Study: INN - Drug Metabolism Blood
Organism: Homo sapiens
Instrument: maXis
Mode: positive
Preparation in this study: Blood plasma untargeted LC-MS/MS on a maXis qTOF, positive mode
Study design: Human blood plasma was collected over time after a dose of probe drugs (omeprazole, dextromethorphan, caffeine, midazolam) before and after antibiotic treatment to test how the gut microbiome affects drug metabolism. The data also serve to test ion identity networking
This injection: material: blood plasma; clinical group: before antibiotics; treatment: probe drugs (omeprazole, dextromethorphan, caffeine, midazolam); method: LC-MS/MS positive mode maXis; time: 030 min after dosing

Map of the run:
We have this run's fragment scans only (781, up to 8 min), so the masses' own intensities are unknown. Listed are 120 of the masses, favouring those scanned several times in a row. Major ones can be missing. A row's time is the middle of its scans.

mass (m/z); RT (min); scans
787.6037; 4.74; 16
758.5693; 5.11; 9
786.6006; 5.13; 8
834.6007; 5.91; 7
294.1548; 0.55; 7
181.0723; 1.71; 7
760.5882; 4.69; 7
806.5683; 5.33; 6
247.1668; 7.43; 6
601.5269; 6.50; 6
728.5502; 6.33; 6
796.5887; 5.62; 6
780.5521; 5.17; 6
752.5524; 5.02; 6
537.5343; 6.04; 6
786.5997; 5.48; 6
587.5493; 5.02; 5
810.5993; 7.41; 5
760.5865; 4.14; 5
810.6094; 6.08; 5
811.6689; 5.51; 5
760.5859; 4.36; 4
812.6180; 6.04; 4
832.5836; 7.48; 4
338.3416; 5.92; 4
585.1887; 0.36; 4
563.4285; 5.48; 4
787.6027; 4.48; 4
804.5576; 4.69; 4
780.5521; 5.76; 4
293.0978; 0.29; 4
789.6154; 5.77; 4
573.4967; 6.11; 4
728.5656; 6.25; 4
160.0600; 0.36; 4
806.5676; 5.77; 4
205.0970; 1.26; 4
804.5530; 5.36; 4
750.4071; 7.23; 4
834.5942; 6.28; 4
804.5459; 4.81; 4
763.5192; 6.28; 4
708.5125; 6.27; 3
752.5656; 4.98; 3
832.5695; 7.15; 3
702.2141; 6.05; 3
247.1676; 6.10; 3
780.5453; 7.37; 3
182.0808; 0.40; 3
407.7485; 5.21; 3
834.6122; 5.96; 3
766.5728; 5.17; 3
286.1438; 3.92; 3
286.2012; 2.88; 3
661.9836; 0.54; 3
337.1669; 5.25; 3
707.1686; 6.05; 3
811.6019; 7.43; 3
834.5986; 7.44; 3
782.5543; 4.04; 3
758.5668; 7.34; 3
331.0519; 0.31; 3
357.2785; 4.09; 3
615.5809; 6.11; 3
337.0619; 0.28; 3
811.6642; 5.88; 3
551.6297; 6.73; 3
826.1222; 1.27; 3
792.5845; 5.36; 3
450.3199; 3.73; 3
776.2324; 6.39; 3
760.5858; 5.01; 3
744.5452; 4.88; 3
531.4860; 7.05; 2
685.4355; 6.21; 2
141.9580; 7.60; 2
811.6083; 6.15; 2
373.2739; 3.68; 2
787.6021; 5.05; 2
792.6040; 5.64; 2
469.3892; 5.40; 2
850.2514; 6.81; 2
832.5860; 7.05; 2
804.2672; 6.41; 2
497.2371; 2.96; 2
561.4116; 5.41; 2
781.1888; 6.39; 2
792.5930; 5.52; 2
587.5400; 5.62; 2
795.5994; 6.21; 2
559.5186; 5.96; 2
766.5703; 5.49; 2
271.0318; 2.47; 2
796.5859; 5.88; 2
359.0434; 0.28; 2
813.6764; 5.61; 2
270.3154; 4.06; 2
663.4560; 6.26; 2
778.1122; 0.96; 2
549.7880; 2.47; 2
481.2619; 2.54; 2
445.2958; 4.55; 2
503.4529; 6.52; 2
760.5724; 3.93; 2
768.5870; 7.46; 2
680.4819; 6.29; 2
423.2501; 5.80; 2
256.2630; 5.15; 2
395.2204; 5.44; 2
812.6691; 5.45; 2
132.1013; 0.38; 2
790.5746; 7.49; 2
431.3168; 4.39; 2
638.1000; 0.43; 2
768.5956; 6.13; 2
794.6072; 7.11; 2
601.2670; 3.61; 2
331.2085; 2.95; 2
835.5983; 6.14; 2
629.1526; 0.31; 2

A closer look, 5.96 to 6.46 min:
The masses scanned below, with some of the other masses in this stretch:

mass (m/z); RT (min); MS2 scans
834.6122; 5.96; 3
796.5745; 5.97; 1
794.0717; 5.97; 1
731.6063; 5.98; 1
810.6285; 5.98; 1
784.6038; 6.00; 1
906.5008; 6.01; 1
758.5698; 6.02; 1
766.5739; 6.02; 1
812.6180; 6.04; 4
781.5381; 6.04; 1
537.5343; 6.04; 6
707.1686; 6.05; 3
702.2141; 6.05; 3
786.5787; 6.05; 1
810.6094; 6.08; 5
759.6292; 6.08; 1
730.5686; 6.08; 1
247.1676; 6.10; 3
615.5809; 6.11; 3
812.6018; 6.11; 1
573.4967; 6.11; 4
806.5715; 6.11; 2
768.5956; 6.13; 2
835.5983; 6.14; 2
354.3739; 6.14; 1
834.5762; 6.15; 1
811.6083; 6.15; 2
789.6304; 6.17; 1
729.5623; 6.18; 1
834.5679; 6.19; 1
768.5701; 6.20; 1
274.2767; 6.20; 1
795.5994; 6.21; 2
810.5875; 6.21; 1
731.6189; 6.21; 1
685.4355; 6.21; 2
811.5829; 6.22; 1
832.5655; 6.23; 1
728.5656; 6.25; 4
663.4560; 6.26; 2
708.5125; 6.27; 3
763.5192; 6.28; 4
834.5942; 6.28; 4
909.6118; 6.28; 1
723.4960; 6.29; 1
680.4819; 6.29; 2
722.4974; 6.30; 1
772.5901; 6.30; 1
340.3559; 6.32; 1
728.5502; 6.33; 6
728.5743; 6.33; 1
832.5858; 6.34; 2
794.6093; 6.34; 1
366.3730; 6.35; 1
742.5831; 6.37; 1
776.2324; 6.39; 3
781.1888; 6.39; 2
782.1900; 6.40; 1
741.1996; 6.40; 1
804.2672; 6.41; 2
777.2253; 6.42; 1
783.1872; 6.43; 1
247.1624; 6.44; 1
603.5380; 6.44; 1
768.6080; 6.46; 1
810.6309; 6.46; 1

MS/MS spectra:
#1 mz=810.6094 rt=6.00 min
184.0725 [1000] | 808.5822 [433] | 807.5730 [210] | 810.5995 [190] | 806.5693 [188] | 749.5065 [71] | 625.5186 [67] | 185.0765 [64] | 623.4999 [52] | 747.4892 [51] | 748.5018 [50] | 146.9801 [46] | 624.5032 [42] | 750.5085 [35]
Ion C46H85NO8P+, likely [M+H]+ of C46H84NO8P; structure open. Class: Glycerophospholipids.
Peak assignments:
  623.4999: C34H72O7P+
  624.5032: C33H71NO7P+
  810.5995: C46H85NO8P+ (precursor)

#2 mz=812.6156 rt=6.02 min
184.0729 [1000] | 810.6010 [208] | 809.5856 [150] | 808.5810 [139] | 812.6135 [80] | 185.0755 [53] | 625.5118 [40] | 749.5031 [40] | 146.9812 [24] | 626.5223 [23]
Ion C46H87NO8P+, likely [M+H]+ of C46H86NO8P; structure open. Class: Glycerophospholipids.
Peak assignments:
  625.5118: C34H74O7P+
  812.6135: C46H87NO8P+ (precursor)

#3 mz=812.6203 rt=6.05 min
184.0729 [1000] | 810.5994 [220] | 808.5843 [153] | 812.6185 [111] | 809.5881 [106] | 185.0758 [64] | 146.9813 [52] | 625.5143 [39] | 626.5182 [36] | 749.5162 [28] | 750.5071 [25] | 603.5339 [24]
Ion C46H87NO8P+, likely [M+H]+ of C46H86NO8P; structure open. Class: Glycerophospholipids.

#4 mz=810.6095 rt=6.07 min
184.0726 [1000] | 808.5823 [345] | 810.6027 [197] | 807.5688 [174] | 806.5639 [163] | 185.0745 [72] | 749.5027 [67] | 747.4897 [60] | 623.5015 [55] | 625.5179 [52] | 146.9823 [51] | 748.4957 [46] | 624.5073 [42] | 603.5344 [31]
Ion C46H85NO8P+, likely [M+H]+ of C46H84NO8P; structure open. Class: Glycerophospholipids.
Peak assignments:
  146.9823: C4H4O4P+
  623.5015: C34H72O7P+
  624.5073: C37H71NO4P+
  810.6027: C46H85NO8P+ (precursor)

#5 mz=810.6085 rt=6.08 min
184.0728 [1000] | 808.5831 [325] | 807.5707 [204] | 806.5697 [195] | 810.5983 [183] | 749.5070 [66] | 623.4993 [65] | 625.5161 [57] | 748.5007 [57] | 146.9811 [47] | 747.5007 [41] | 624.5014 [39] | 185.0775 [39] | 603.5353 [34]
Ion C46H85NO8P+, likely [M+H]+ of C46H84NO8P; structure open. Class: Glycerophospholipids.
Peak assignments:
  623.4993: C34H72O7P+
  810.5983: C46H85NO8P+ (precursor)

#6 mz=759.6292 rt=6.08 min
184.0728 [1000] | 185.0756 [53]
Probably SM 38:1;O2, C43H87N2O6P, as [M+H]+. This scan alone may not settle the call.

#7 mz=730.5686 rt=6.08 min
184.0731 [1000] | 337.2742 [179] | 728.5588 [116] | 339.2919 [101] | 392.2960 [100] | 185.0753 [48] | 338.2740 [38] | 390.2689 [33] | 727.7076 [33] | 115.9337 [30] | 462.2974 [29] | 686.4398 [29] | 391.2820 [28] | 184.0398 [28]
Best ion formula, uncertain: C41H81NO7P+.
Peak assignments:
  337.2742: C21H37O3+

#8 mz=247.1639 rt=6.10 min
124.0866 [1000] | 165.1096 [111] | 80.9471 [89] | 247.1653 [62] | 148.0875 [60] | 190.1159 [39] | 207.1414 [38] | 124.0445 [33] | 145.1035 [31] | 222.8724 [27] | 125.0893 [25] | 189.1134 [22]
The ion is C12H19N6+. This scan alone may not settle the call.
Peak assignments:
  124.0866: C6H10N3+
  148.0875: C8H10N3+ (loss of C4H9N3)
  247.1653: C12H19N6+ (precursor)

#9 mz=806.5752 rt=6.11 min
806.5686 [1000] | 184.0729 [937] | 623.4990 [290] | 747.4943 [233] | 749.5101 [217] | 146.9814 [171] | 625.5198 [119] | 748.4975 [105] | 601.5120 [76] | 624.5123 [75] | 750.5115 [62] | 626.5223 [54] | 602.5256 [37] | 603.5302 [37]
Ion C46H81NO8P+, likely [M+H]+ of C46H80NO8P; structure open. Class: Glycerophospholipids.
Peak assignments:
  747.4943: C43H72O8P+ (loss of C3H9N)
  749.5101: C43H74O8P+ (loss of C3H7N)
  806.5686: C46H81NO8P+ (precursor)

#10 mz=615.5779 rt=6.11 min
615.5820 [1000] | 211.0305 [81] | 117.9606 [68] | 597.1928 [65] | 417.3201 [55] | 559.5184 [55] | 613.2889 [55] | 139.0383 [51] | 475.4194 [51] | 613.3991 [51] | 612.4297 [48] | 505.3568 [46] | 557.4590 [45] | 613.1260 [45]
Best ion formula, uncertain: C38H76N2NaO2+. This ion alone may not settle the call.

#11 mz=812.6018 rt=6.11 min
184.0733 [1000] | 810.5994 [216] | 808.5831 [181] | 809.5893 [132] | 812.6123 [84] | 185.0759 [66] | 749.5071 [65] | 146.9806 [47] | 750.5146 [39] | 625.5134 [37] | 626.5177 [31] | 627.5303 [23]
A weak lead: PC 38:4, C46H84NO8P, [M+H]+. What was isolated is the M+2 isotope of that ion.

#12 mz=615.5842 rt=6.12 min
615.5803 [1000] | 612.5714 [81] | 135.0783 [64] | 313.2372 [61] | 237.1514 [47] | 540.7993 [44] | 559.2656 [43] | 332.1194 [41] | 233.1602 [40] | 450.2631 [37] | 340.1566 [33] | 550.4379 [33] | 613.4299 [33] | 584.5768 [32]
Best ion formula, uncertain: C38H76N2NaO2+. This ion alone may not settle the call.

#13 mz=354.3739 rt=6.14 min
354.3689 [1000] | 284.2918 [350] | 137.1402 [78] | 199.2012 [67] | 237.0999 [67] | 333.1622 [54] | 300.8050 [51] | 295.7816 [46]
Best ion formula, uncertain: C23H48NO+.

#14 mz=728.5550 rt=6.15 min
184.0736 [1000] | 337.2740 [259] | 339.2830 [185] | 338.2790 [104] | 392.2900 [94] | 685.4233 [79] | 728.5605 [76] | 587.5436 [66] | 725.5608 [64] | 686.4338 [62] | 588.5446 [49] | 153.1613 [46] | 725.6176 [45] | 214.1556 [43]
The ion is C41H79NO7P+.
Peak assignments:
  337.2740: C21H37O3+
  392.2900: C20H43NO4P+
  587.5436: C39H71O3+
  588.5446: C35H75NO3P+
  728.5605: C41H79NO7P+ (precursor)

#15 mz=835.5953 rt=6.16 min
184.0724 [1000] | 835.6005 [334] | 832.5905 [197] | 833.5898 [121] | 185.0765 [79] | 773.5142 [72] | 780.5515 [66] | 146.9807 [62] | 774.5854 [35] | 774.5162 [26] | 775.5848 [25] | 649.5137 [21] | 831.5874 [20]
Best ion formula, uncertain: C47H84N2O8P+.
Peak assignments:
  773.5142: C44H74N2O7P+
  780.5515: C44H79NO8P+ (loss of C3H5N)
  835.6005: C47H84N2O8P+ (precursor)

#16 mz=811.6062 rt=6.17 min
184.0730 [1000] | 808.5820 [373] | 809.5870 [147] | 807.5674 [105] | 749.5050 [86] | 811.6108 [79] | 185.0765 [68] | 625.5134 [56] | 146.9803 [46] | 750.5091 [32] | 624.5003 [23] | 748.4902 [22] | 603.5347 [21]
Probably PC 38:4, C46H84NO8P, as [M+H]+. What was isolated is the M+1 isotope of that ion.

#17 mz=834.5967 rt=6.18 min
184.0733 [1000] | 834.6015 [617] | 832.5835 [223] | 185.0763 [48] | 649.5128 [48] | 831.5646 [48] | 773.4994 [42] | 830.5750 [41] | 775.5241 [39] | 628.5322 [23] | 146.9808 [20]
The ion is C46H86NNaO8P+. Class: Glycerophospholipids. This ion alone may not settle the call.

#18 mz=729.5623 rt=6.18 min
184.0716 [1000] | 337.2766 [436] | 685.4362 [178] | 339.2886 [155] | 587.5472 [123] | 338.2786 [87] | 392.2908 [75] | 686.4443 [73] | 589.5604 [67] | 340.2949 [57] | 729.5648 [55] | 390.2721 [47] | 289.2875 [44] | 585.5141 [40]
Probably PE O-36:3, C41H78NO7P, as [M+H]+. What was isolated is the M+1 isotope of that ion.

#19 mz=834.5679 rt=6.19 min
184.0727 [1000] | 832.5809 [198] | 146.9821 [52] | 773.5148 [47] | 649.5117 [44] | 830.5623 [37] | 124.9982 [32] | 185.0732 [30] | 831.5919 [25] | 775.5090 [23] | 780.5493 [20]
Best ion formula, uncertain: C45H82NNaO9P+. This ion alone may not settle the call.
Peak assignments:
  146.9821: C2H5NaO4P+
  773.5148: C43H75NaO8P+ (loss of C2H7NO)

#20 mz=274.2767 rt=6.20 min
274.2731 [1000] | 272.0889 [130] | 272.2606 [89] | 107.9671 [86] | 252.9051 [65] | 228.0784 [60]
Best ion formula, uncertain: C16H36NO2+.

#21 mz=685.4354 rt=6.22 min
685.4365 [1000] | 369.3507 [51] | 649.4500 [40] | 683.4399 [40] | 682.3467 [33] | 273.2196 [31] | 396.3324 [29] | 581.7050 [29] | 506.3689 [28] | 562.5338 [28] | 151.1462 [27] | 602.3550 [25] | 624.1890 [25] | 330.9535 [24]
The ion is C42H63NaO4P+. This ion alone may not settle the call.

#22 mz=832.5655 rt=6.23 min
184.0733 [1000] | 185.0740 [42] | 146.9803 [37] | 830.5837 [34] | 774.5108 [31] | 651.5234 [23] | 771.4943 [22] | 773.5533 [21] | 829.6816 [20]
Best ion formula, uncertain: C44H83NO11P+.
Chance of each structure for C44H82NO11P [M+H]+:
  p-isopgf2-pc, CCCCCCCCCCCCCCCC(=O)OCC(COP(=O)([O-])OCC[N+](C)(C)C)OC(=O)CCCC=CCC1C(O)CC(O)C1C=CC(O)CCCCC: 0.21
  CCCCCCCCCCCCCCCCOCC(COP(=O)([O-])OCC[N+](C)(C)C)OC(=O)CCCC=CCC1C2CC(OO2)C1C=CC(CCCCC)OO: 0.04
  something else: 0.75

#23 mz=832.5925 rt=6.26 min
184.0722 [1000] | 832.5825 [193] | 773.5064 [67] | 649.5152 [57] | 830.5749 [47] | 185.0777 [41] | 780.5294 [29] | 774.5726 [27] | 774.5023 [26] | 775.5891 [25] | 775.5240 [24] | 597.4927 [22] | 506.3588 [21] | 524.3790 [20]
Probably PC 40:7, C48H82NO8P, as [M+H]+.
Peak assignments:
  773.5064: C45H74O8P+ (loss of C3H9N)
  832.5825: C48H83NO8P+ (precursor)

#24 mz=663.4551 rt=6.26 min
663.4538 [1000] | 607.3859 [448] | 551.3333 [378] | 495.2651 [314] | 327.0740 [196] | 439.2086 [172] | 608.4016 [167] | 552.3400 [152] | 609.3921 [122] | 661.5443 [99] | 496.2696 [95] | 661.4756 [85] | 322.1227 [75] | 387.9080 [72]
Ion C42H64O4P+, likely [M+H]+ of C42H63O4P; structure open. Class: Organic phosphoric acids and derivatives.
Chance of each structure for C42H63O4P [M+H]+:
  Tris(2,4-di-tert-butylphenyl)phosphate, CC(C)(C)c1ccc(OP(=O)(Oc2ccc(C(C)(C)C)cc2C(C)(C)C)Oc2ccc(C(C)(C)C)cc2C(C)(C)C)c(C(C)(C)C)c1: 0.35
  tris(2,6-ditert-butylphenyl) phosphate, CC(C)(C)c1cccc(C(C)(C)C)c1OP(=O)(Oc1c(C(C)(C)C)cccc1C(C)(C)C)Oc1c(C(C)(C)C)cccc1C(C)(C)C: 0.06
  tris(2,5-ditert-butylphenyl) phosphate, CC(C)(C)c1ccc(C(C)(C)C)c(OP(=O)(Oc2cc(C(C)(C)C)ccc2C(C)(C)C)Oc2cc(C(C)(C)C)ccc2C(C)(C)C)c1: 0.04
  CC(C)(C)c1cc(OP(=O)(Oc2ccc(C(C)(C)C)cc2C(C)(C)C)Oc2ccc(C(C)(C)C)cc2C(C)(C)C)cc(C(C)(C)C)c1: 0.03
  something else: 0.52
Peak assignments:
  439.2086: C26H32O4P+
  495.2651: C30H40O4P+
  551.3333: C34H48O4P+
  607.3859: C38H56O4P+ (loss of C4H8)
  663.4538: C42H64O4P+ (precursor)

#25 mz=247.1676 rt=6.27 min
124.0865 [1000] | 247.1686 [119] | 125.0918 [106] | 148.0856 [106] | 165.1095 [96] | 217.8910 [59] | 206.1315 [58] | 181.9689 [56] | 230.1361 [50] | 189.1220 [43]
Best ion formula, uncertain: C12H19N6+. This scan alone may not settle the call.
Peak assignments:
  124.0865: C6H10N3+
  148.0856: C8H10N3+ (loss of C4H9N3)
  247.1686: C12H19N6+ (precursor)

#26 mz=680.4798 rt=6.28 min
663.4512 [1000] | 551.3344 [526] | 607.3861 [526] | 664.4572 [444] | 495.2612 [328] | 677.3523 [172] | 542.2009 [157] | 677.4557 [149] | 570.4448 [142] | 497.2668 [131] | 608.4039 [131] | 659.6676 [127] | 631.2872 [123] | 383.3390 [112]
Elutes with scan 24, and the two masses fit one molecule, C42H63O4P, as [M+H]+ there and [M+NH4]+ here. [M+NH4]+ of C42H63O4P, probably Tris(2,4-di-tert-butylphenyl)phosphate, CC(C)(C)c1ccc(OP(=O)(Oc2ccc(C(C)(C)C)cc2C(C)(C)C)Oc2ccc(C(C)(C)C)cc2C(C)(C)C)c(C(C)(C)C)c1.
Chance of each structure for C42H63O4P [M+NH4]+:
  Tris(2,4-di-tert-butylphenyl)phosphate, CC(C)(C)c1ccc(OP(=O)(Oc2ccc(C(C)(C)C)cc2C(C)(C)C)Oc2ccc(C(C)(C)C)cc2C(C)(C)C)c(C(C)(C)C)c1: 0.79
  something else: 0.21
Peak assignments:
  495.2612: C30H40O4P+
  551.3344: C34H48O4P+
  607.3861: C38H56O4P+ (loss of C4H11N)
  663.4512: C42H64O4P+ (loss of NH3)

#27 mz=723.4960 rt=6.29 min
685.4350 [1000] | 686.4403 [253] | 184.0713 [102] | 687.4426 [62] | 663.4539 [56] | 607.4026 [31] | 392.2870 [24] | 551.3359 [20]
Best ion formula, uncertain: C39H73NaO8P+. Much of the strong signal is not assigned to this ion.

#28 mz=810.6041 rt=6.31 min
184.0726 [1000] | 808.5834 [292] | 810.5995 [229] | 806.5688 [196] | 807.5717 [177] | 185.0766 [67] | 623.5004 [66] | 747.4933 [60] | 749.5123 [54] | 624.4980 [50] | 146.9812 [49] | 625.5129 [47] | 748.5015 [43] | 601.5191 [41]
Ion C46H85NO8P+, likely [M+H]+ of C46H84NO8P; structure open. This scan alone may not settle the call.
Peak assignments:
  601.5191: C39H69O4+
  623.5004: C34H72O7P+
  624.4980: C33H71NO7P+
  810.5995: C46H85NO8P+ (precursor)

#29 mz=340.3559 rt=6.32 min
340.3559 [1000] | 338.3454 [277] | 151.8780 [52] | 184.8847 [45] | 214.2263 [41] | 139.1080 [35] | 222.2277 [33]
Best ion formula, uncertain: C22H46NO+. This scan alone may not settle the call.

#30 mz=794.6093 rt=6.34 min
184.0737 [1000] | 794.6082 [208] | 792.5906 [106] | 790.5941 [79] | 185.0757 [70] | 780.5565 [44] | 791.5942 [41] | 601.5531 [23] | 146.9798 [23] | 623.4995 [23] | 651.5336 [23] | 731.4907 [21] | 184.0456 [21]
Best ion formula, uncertain: C46H85NO7P+.

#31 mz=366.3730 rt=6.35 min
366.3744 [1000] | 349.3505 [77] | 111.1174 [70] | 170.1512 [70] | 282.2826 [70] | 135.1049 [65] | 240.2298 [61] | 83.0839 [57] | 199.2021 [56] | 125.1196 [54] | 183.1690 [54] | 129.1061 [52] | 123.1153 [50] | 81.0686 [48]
Best ion formula, uncertain: C24H48NO+. This scan alone may not settle the call.
Peak assignments:
  81.0686: C6H9+
  83.0839: C6H11+
  111.1174: C8H15+
  123.1153: C9H15+
  240.2298: C15H30NO+
  349.3505: C24H45O+ (loss of NH3)
  366.3744: C24H48NO+ (precursor)

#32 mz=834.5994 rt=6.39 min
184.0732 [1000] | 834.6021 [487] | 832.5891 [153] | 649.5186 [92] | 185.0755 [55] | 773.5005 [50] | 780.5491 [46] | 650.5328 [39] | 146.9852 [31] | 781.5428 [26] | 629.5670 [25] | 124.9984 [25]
[M+H]+ of PC 40:6, C48H84NO8P.
Peak assignments:
  780.5491: C44H79NO8P+ (loss of C4H6)
  834.6021: C48H85NO8P+ (precursor)

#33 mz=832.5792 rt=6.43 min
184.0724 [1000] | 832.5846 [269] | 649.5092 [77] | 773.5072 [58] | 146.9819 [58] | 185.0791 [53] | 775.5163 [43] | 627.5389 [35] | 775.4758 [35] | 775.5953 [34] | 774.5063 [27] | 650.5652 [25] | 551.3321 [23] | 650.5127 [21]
Ion C48H83NO8P+, likely [M+H]+ of C48H82NO8P; structure open.
Peak assignments:
  185.0791: C9H13O4+
  773.5072: C45H74O8P+ (loss of C3H9N)
  832.5846: C48H83NO8P+ (precursor)

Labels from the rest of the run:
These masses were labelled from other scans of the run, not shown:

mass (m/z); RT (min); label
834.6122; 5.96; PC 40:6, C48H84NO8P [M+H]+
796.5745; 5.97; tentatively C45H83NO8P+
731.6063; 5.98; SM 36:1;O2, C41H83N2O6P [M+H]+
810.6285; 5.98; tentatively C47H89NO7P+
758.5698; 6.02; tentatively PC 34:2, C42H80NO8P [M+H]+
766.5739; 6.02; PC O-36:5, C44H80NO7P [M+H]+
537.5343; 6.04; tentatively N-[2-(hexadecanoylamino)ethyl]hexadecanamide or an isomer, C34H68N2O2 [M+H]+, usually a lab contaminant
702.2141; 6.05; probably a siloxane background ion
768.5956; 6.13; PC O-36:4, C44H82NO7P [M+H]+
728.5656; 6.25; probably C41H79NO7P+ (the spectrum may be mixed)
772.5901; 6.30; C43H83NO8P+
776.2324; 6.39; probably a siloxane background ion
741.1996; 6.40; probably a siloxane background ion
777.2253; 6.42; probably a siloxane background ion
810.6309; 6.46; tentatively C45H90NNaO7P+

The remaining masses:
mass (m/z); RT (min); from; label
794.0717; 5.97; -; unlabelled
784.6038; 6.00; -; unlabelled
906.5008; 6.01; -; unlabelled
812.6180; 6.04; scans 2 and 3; probably C46H86NO8P [M+H]+
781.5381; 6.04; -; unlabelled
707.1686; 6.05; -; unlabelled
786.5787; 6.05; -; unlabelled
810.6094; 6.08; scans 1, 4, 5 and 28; probably C46H84NO8P [M+H]+
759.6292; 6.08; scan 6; likely SM 38:1;O2, C43H87N2O6P [M+H]+
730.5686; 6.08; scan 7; tentatively C41H81NO7P+
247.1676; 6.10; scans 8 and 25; probably C12H19N6+
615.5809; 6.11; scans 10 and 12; tentatively C38H76N2NaO2+
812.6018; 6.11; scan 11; perhaps an isotope peak of C46H85NO8P+
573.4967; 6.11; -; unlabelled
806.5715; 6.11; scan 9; probably C46H80NO8P [M+H]+
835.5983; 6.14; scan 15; tentatively C47H84N2O8P+
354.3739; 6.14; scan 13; tentatively C23H48NO+
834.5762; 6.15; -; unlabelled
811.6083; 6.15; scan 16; perhaps an isotope peak of C46H85NO8P+
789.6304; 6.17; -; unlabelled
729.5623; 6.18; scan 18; perhaps an isotope peak of C41H79NO7P+
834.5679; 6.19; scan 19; tentatively C45H82NNaO9P+
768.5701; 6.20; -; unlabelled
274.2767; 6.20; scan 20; tentatively C16H36NO2+
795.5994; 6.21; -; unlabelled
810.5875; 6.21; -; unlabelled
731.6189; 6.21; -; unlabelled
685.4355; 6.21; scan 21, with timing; probably [M+Na]+ of the molecule that gives 680.4819 (likely Tris(2,4-di-tert-butylphenyl)phosphate), usually a lab contaminant
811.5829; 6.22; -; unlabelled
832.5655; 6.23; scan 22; tentatively C44H83NO11P+
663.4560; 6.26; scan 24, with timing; probably [M+H]+ of the molecule that gives 680.4819 (likely Tris(2,4-di-tert-butylphenyl)phosphate), usually a lab contaminant
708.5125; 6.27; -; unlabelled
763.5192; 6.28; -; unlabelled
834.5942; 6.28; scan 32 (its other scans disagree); PC 40:6, C48H84NO8P [M+H]+
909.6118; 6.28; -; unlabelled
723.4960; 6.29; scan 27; tentatively C39H73NaO8P+ (the spectrum may be mixed)
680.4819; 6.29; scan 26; likely Tris(2,4-di-tert-butylphenyl)phosphate, C42H63O4P [M+NH4]+, usually a lab contaminant
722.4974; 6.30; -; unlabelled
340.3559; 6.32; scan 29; tentatively C22H46NO+
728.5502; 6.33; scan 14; C41H79NO7P+
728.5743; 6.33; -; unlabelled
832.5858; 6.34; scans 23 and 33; likely PC 40:7, C48H82NO8P [M+H]+
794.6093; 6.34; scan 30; tentatively C46H85NO7P+
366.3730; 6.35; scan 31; tentatively C24H48NO+
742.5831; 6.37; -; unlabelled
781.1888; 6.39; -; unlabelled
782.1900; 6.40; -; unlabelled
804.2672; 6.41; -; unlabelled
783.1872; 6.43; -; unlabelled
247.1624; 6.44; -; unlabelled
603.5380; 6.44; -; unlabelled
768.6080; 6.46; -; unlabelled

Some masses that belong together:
- At 6.29 min, 3 masses probably come from one molecule, likely Tris(2,4-di-tert-butylphenyl)phosphate (C42H63O4P), usually a lab contaminant: 680.4819 [M+NH4]+, 663.4560 [M+H]+ and 685.4355 [M+Na]+.